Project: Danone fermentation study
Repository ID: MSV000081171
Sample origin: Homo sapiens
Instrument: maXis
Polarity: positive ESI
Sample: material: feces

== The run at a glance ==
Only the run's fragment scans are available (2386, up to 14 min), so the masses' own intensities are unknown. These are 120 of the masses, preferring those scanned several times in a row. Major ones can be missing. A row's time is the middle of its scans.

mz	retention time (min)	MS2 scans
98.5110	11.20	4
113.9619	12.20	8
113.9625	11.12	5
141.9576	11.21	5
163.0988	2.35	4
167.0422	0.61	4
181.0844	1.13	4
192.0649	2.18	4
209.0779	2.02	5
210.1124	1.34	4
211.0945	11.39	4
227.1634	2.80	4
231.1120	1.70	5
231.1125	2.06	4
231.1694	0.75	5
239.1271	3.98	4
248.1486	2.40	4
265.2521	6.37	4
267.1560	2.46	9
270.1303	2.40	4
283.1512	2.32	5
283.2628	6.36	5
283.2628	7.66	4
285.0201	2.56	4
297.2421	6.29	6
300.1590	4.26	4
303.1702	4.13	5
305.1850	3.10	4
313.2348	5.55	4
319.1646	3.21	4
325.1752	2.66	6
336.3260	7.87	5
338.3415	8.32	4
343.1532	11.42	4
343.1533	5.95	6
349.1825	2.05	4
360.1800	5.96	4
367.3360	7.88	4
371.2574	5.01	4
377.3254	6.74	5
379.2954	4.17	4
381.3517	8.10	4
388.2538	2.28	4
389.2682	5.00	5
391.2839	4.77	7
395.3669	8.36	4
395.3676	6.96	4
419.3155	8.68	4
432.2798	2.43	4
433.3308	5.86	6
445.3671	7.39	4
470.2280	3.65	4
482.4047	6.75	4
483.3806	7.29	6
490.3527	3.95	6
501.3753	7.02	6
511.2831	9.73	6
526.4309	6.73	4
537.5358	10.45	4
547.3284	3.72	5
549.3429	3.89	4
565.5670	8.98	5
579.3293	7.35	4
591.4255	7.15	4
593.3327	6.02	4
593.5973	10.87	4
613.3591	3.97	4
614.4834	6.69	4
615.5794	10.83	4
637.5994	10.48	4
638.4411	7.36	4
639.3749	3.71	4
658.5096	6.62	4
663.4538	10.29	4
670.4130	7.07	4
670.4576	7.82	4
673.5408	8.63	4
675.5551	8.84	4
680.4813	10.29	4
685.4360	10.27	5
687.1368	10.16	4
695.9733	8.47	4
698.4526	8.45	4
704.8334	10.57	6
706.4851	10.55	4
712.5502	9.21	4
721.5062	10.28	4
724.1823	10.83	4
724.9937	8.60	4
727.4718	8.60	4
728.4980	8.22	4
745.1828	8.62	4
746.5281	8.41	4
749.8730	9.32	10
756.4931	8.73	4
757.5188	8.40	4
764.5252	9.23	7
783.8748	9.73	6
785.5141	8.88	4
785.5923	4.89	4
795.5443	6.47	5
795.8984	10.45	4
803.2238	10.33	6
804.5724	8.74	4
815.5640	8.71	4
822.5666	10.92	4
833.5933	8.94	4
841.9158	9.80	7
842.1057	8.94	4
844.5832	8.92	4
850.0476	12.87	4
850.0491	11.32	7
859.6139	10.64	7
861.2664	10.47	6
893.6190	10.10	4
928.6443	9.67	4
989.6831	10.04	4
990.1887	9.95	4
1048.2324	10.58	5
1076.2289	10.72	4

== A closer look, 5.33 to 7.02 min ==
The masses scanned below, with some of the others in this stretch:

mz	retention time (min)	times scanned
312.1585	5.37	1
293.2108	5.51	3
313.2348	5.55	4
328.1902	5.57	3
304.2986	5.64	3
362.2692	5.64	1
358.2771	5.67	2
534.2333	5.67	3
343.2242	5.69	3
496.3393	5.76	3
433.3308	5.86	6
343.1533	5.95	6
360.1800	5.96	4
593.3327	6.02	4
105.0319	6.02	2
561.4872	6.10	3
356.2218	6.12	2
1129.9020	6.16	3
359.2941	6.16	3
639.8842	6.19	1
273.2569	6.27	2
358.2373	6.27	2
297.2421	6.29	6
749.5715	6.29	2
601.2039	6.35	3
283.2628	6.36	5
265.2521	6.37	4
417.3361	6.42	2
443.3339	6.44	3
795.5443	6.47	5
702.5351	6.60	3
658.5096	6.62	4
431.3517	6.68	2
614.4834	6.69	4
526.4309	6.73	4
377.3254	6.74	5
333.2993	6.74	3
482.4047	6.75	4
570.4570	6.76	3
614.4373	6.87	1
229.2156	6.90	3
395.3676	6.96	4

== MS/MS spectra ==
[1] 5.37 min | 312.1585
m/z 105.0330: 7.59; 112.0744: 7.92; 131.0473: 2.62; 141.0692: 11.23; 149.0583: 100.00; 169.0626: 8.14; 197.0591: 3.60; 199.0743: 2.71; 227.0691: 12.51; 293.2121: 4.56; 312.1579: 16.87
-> Ion formula C19H22NO3+; adduct and structure open. Confidence 1.00. Likely class: Benzodioxoles.
Assigned peaks: m/z 105.0330 C7H5O+; m/z 112.0744 C6H10NO+; m/z 141.0692 C11H9+; m/z 149.0583 C9H9O2+; m/z 227.0691 C14H11O3+ loss of C5H11N; m/z 312.1579 C19H22NO3+ (precursor)

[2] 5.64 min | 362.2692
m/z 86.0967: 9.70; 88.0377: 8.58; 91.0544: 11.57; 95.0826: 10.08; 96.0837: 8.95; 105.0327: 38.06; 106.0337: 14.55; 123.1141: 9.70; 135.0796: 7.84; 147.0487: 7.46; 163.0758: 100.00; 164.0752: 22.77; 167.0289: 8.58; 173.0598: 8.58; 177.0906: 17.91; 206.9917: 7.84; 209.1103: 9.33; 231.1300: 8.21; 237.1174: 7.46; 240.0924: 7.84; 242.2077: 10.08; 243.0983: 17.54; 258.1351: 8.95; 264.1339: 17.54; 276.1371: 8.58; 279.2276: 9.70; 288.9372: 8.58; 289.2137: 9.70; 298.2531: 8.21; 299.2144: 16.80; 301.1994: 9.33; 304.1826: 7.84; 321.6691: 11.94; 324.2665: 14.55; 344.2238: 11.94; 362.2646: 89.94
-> Fragments with one fitting formula: 135.0796 C9H11O+.

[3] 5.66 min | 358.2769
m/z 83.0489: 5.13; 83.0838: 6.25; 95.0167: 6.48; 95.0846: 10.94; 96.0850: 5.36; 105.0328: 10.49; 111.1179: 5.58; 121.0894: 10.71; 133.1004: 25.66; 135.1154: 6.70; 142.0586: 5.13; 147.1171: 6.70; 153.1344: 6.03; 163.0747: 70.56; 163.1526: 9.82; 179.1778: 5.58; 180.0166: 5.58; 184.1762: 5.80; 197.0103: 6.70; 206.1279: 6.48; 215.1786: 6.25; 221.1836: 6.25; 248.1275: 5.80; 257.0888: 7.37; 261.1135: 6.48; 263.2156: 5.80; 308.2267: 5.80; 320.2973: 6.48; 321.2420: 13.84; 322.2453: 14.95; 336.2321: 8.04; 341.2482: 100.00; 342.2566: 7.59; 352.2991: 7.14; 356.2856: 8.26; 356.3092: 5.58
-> Best ion formula, uncertain: C20H40NO2S+. Confidence 0.60.
Assigned peaks: m/z 83.0489 C5H7O+; m/z 95.0846 C7H11+; m/z 105.0328 C7H5O+; m/z 133.1004 C10H13+; m/z 135.1154 C10H15+; m/z 179.1778 C13H23+; m/z 341.2482 C20H37O2S+ loss of NH3

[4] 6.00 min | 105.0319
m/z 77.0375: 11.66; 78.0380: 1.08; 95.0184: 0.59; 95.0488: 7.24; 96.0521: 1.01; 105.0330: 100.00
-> Losses from the precursor: CO to 77.0375.

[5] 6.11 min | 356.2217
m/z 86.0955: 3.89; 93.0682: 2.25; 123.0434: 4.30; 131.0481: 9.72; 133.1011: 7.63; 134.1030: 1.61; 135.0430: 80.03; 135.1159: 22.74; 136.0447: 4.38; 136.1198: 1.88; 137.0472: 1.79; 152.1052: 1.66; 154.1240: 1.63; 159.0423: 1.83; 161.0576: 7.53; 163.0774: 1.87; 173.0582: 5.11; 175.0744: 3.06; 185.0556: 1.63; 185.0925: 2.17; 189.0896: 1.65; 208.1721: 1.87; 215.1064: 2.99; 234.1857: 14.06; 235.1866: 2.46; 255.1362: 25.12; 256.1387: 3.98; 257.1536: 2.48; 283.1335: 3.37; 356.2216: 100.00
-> Ion formula C22H30NO3+; adduct and structure open. Confidence 1.00. Likely class: Benzodioxoles.
Assigned peaks: m/z 86.0955 C5H12N+; m/z 123.0434 C7H7O2+; m/z 131.0481 C9H7O+; m/z 133.1011 C10H13+; m/z 135.0430 C8H7O2+; m/z 135.1159 C10H15+; m/z 173.0582 C11H9O2+; m/z 255.1362 C17H19O2+; m/z 356.2216 C22H30NO3+ (precursor)

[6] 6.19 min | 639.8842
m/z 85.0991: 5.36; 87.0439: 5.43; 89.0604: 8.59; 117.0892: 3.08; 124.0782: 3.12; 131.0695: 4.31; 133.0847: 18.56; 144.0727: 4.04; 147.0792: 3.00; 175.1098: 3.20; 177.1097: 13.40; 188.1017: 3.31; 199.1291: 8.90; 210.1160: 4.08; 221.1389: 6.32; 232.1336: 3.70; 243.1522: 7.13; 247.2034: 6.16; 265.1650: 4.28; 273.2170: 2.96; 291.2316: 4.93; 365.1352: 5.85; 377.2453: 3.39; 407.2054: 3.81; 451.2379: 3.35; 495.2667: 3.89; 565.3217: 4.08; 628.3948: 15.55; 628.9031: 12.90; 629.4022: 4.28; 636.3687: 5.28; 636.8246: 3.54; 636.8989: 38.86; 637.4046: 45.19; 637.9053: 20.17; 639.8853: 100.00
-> Fragments with one fitting formula: 131.0695 C6H11O3+, 87.0439 C4H7O2+.

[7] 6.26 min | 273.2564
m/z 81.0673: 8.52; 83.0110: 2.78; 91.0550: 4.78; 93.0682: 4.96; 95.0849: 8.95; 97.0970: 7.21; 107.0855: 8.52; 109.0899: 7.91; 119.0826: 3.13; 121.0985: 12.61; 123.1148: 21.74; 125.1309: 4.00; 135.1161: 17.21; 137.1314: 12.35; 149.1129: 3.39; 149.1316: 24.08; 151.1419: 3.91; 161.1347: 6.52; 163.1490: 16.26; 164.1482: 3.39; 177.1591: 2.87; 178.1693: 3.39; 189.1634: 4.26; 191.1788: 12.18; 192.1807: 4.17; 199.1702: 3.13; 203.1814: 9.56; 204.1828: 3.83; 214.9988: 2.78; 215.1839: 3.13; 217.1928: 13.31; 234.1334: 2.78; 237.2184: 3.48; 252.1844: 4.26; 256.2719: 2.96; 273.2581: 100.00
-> The ion at 137.1314 would be the monomer if this is a proton-bound dimer. Losses from the precursor: C4H8 to 217.1928. Fragments with one fitting formula: 149.1316 C11H17+, 137.1314 C10H17+, 135.1161 C10H15+, 107.0855 C8H11+, 95.0849 C7H11+.

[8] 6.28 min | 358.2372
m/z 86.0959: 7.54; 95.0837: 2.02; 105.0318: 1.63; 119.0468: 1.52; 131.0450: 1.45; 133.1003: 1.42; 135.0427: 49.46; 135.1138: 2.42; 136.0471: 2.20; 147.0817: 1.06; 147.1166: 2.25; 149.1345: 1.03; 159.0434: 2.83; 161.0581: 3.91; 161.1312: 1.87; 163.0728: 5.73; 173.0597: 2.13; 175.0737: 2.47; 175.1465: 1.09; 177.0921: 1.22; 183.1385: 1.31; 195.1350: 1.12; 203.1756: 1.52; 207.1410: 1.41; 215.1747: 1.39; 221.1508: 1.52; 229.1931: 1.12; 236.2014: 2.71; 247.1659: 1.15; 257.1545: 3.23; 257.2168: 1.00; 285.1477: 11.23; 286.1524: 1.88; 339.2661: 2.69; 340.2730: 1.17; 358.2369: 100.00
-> Ion C22H32NO3+, likely [M+H]+ of C22H31NO3; structure open. Confidence 0.92. Likely class: Benzodioxoles.
Assigned peaks: m/z 86.0959 C5H12N+; m/z 135.0427 C8H7O2+; m/z 147.1166 C11H15+; m/z 159.0434 C10H7O2+; m/z 161.0581 C10H9O2+; m/z 173.0597 C11H9O2+; m/z 175.0737 C11H11O2+; m/z 285.1477 C18H21O3+ loss of C4H11N; m/z 358.2369 C22H32NO3+ (precursor)
Chance of each structure for C22H31NO3 [M+H]+: CC(C)CNC(=O)C=CCCCCCCC=Cc1ccc2c(c1)OCO2 (0.44); 11-(1,3-benzodioxol-5-yl)-N-butan-2-ylundeca-2,10-dienamide, CCC(C)NC(=O)C=CCCCCCCC=Cc1ccc2c(c1)OCO2 (0.03); something else (0.53)

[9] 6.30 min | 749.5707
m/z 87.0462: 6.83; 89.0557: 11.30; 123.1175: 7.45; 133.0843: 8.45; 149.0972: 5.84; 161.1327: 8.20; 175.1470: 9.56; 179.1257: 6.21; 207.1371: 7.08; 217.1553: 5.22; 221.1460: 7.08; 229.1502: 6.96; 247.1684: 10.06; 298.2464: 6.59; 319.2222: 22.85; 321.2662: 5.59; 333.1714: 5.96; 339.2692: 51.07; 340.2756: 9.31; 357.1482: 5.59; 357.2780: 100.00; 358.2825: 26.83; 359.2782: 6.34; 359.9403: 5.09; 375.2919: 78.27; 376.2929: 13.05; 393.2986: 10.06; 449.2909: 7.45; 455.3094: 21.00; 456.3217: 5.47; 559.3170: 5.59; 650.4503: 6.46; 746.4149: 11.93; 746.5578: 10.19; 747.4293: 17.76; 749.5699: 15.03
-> Ion formula C48H77O6+; adduct and structure open.

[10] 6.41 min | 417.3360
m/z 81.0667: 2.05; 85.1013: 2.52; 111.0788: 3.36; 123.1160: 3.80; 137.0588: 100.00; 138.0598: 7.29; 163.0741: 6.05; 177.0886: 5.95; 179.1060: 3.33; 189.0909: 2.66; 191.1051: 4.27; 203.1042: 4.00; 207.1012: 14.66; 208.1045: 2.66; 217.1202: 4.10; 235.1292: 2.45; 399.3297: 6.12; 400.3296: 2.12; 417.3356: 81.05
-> Ion formula C27H45O3+; adduct and structure open. Confidence 0.99.
Assigned peaks: m/z 137.0588 C8H9O2+; m/z 163.0741 C10H11O2+; m/z 191.1051 C12H15O2+; m/z 207.1012 C12H15O3+; m/z 217.1202 C14H17O2+; m/z 417.3356 C27H45O3+ (precursor)

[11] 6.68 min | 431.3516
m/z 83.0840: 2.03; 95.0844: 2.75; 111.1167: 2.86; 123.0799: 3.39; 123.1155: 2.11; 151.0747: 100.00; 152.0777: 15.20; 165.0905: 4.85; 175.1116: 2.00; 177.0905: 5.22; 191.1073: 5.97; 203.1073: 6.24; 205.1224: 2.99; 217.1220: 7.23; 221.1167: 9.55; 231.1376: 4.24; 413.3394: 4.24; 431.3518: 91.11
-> Ion formula C28H47O3+; adduct and structure open. Confidence 1.00.
Assigned peaks: m/z 151.0747 C9H11O2+; m/z 165.0905 C10H13O2+; m/z 177.0905 C11H13O2+; m/z 217.1220 C14H17O2+; m/z 221.1167 C13H17O3+; m/z 231.1376 C15H19O2+; m/z 413.3394 C28H45O2+ loss of H2O; m/z 431.3518 C28H47O3+ (precursor)

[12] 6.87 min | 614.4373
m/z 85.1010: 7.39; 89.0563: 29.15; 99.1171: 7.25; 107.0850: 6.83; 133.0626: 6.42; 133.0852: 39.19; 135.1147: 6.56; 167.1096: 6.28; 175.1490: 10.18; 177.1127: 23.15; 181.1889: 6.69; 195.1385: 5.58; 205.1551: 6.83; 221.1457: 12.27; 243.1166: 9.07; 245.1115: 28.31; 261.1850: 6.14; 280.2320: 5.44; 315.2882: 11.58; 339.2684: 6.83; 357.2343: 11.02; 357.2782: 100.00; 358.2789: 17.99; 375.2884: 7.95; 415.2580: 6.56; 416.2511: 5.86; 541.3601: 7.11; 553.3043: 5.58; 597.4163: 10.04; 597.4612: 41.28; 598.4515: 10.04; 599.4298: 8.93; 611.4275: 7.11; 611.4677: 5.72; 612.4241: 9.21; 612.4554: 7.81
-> Fragments with one fitting formula: 133.0852 C6H13O3+, 107.0850 C8H11+, 85.1010 C6H13+. Possible markers: 133.0852 (polyethylene glycol unit).

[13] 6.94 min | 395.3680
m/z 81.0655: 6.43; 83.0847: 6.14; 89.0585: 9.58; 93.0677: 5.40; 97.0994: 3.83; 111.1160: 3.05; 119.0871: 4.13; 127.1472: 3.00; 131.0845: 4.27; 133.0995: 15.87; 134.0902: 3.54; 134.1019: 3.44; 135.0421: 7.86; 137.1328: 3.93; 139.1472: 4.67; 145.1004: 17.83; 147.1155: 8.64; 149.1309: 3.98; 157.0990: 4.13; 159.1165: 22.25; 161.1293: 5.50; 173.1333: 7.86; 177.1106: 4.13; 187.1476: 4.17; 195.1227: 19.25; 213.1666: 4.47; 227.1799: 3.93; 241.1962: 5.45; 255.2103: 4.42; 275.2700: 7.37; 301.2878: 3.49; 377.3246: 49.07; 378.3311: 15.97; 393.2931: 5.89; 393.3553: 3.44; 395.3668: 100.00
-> Best ion formula, uncertain: C29H47+. A better scan would help confirm this.

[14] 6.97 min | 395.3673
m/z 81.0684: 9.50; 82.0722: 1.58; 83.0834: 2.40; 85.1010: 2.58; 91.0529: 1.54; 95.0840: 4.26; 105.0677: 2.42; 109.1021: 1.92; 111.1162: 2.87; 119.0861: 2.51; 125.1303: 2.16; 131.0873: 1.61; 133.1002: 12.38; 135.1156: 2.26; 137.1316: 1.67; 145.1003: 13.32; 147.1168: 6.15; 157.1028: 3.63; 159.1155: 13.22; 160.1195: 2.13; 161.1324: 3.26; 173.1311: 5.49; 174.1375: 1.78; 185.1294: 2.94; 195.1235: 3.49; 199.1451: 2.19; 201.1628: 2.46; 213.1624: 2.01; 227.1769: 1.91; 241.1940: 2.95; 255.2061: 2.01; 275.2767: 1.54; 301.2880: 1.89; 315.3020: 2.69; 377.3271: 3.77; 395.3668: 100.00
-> Best ion formula, uncertain: C29H47+. Confidence 0.88. Likely class: Steroids and steroid derivatives.
Assigned peaks: m/z 85.1010 C6H13+; m/z 91.0529 C7H7+; m/z 95.0840 C7H11+; m/z 111.1162 C8H15+; m/z 133.1002 C10H13+; m/z 135.1156 C10H15+; m/z 137.1316 C10H17+; m/z 145.1003 C11H13+; m/z 147.1168 C11H15+; m/z 159.1155 C12H15+; m/z 161.1324 C12H17+; m/z 173.1311 C13H17+; m/z 201.1628 C15H21+; m/z 213.1624 C16H21+; m/z 241.1940 C18H25+; m/z 301.2880 C22H37+ loss of C7H10; m/z 315.3020 C23H39+ loss of C6H8; m/z 395.3668 C29H47+ (precursor)
Chance of each structure: Ikshusterol, CCC(CCC(C)C1CCC2C3C(O)C=C4CC(O)CCC4(C)C3CCC12C)C(C)C as [M+H-2H2O]+ (0.19); Stigmast-4-ene-3,6-diol, CCC(CCC(C)C1CCC2C3CC(O)C4=CC(O)CCC4(C)C3CCC12C)C(C)C as [M+H-2H2O]+ (0.04); CCC(CCC(C)C1CCC2C3C=CC4=CC=CCC4(C)C3CCC12C)C(C)C as [M+H]+ (0.04); something else (0.73)

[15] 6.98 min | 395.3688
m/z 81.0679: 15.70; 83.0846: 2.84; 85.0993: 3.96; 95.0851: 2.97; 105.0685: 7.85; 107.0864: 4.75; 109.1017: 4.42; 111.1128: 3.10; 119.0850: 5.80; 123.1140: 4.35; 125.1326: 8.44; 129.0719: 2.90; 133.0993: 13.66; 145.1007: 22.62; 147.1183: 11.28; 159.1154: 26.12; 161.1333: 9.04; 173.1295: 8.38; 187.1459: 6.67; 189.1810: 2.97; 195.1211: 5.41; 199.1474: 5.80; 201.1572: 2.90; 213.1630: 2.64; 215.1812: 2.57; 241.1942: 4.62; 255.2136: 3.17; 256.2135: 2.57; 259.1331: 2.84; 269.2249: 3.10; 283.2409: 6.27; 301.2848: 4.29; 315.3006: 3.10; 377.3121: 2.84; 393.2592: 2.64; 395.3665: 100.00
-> Fragments with one fitting formula: 159.1154 C12H15+, 145.1007 C11H13+, 119.0850 C9H11+, 95.0851 C7H11+, 83.0846 C6H11+.

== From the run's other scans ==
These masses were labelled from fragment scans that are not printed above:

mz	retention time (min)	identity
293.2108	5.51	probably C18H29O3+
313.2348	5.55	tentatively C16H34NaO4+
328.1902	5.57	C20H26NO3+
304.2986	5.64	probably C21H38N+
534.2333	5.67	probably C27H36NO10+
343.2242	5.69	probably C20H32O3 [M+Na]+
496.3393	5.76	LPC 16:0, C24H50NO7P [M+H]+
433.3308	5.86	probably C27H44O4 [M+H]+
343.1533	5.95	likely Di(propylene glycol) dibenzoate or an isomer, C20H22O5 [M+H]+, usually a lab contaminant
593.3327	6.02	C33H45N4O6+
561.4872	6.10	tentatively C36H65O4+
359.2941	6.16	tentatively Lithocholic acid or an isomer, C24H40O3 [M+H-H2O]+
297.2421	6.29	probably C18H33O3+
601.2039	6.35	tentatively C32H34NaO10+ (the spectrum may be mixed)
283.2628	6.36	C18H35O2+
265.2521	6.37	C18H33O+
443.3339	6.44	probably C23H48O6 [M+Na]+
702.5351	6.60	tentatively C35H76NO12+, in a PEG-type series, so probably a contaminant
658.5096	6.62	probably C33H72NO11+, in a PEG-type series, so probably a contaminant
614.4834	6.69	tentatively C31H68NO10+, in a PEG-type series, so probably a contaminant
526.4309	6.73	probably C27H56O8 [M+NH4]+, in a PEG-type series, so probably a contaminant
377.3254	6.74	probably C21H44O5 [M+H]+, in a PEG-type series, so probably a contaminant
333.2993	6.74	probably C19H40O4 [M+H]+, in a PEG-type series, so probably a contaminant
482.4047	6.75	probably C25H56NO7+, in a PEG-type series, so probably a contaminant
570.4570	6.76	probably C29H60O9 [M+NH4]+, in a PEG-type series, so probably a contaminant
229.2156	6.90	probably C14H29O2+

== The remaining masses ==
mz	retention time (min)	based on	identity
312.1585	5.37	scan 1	C19H22NO3+
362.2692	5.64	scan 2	not assigned
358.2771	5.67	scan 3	tentatively C20H40NO2S+
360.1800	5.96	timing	probably [M+NH4]+ of the molecule that gives 343.1533 (likely Di(propylene glycol) dibenzoate or an isomer), usually a lab contaminant
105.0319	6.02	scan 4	not assigned
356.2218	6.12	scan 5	C22H30NO3+
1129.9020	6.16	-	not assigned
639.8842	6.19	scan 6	not assigned
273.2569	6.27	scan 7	not assigned
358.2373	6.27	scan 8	probably C22H31NO3 [M+H]+
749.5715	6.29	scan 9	probably C48H77O6+
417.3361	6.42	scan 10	C27H45O3+
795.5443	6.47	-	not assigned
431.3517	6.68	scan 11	C28H47O3+
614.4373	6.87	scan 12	not assigned
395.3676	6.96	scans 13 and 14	tentatively C29H47+

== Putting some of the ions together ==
- At 5.95 min, 2 masses probably come from one molecule, likely Di(propylene glycol) dibenzoate or an isomer (C20H22O5), usually a lab contaminant: 343.1533 [M+H]+ and 360.1800 [M+NH4]+.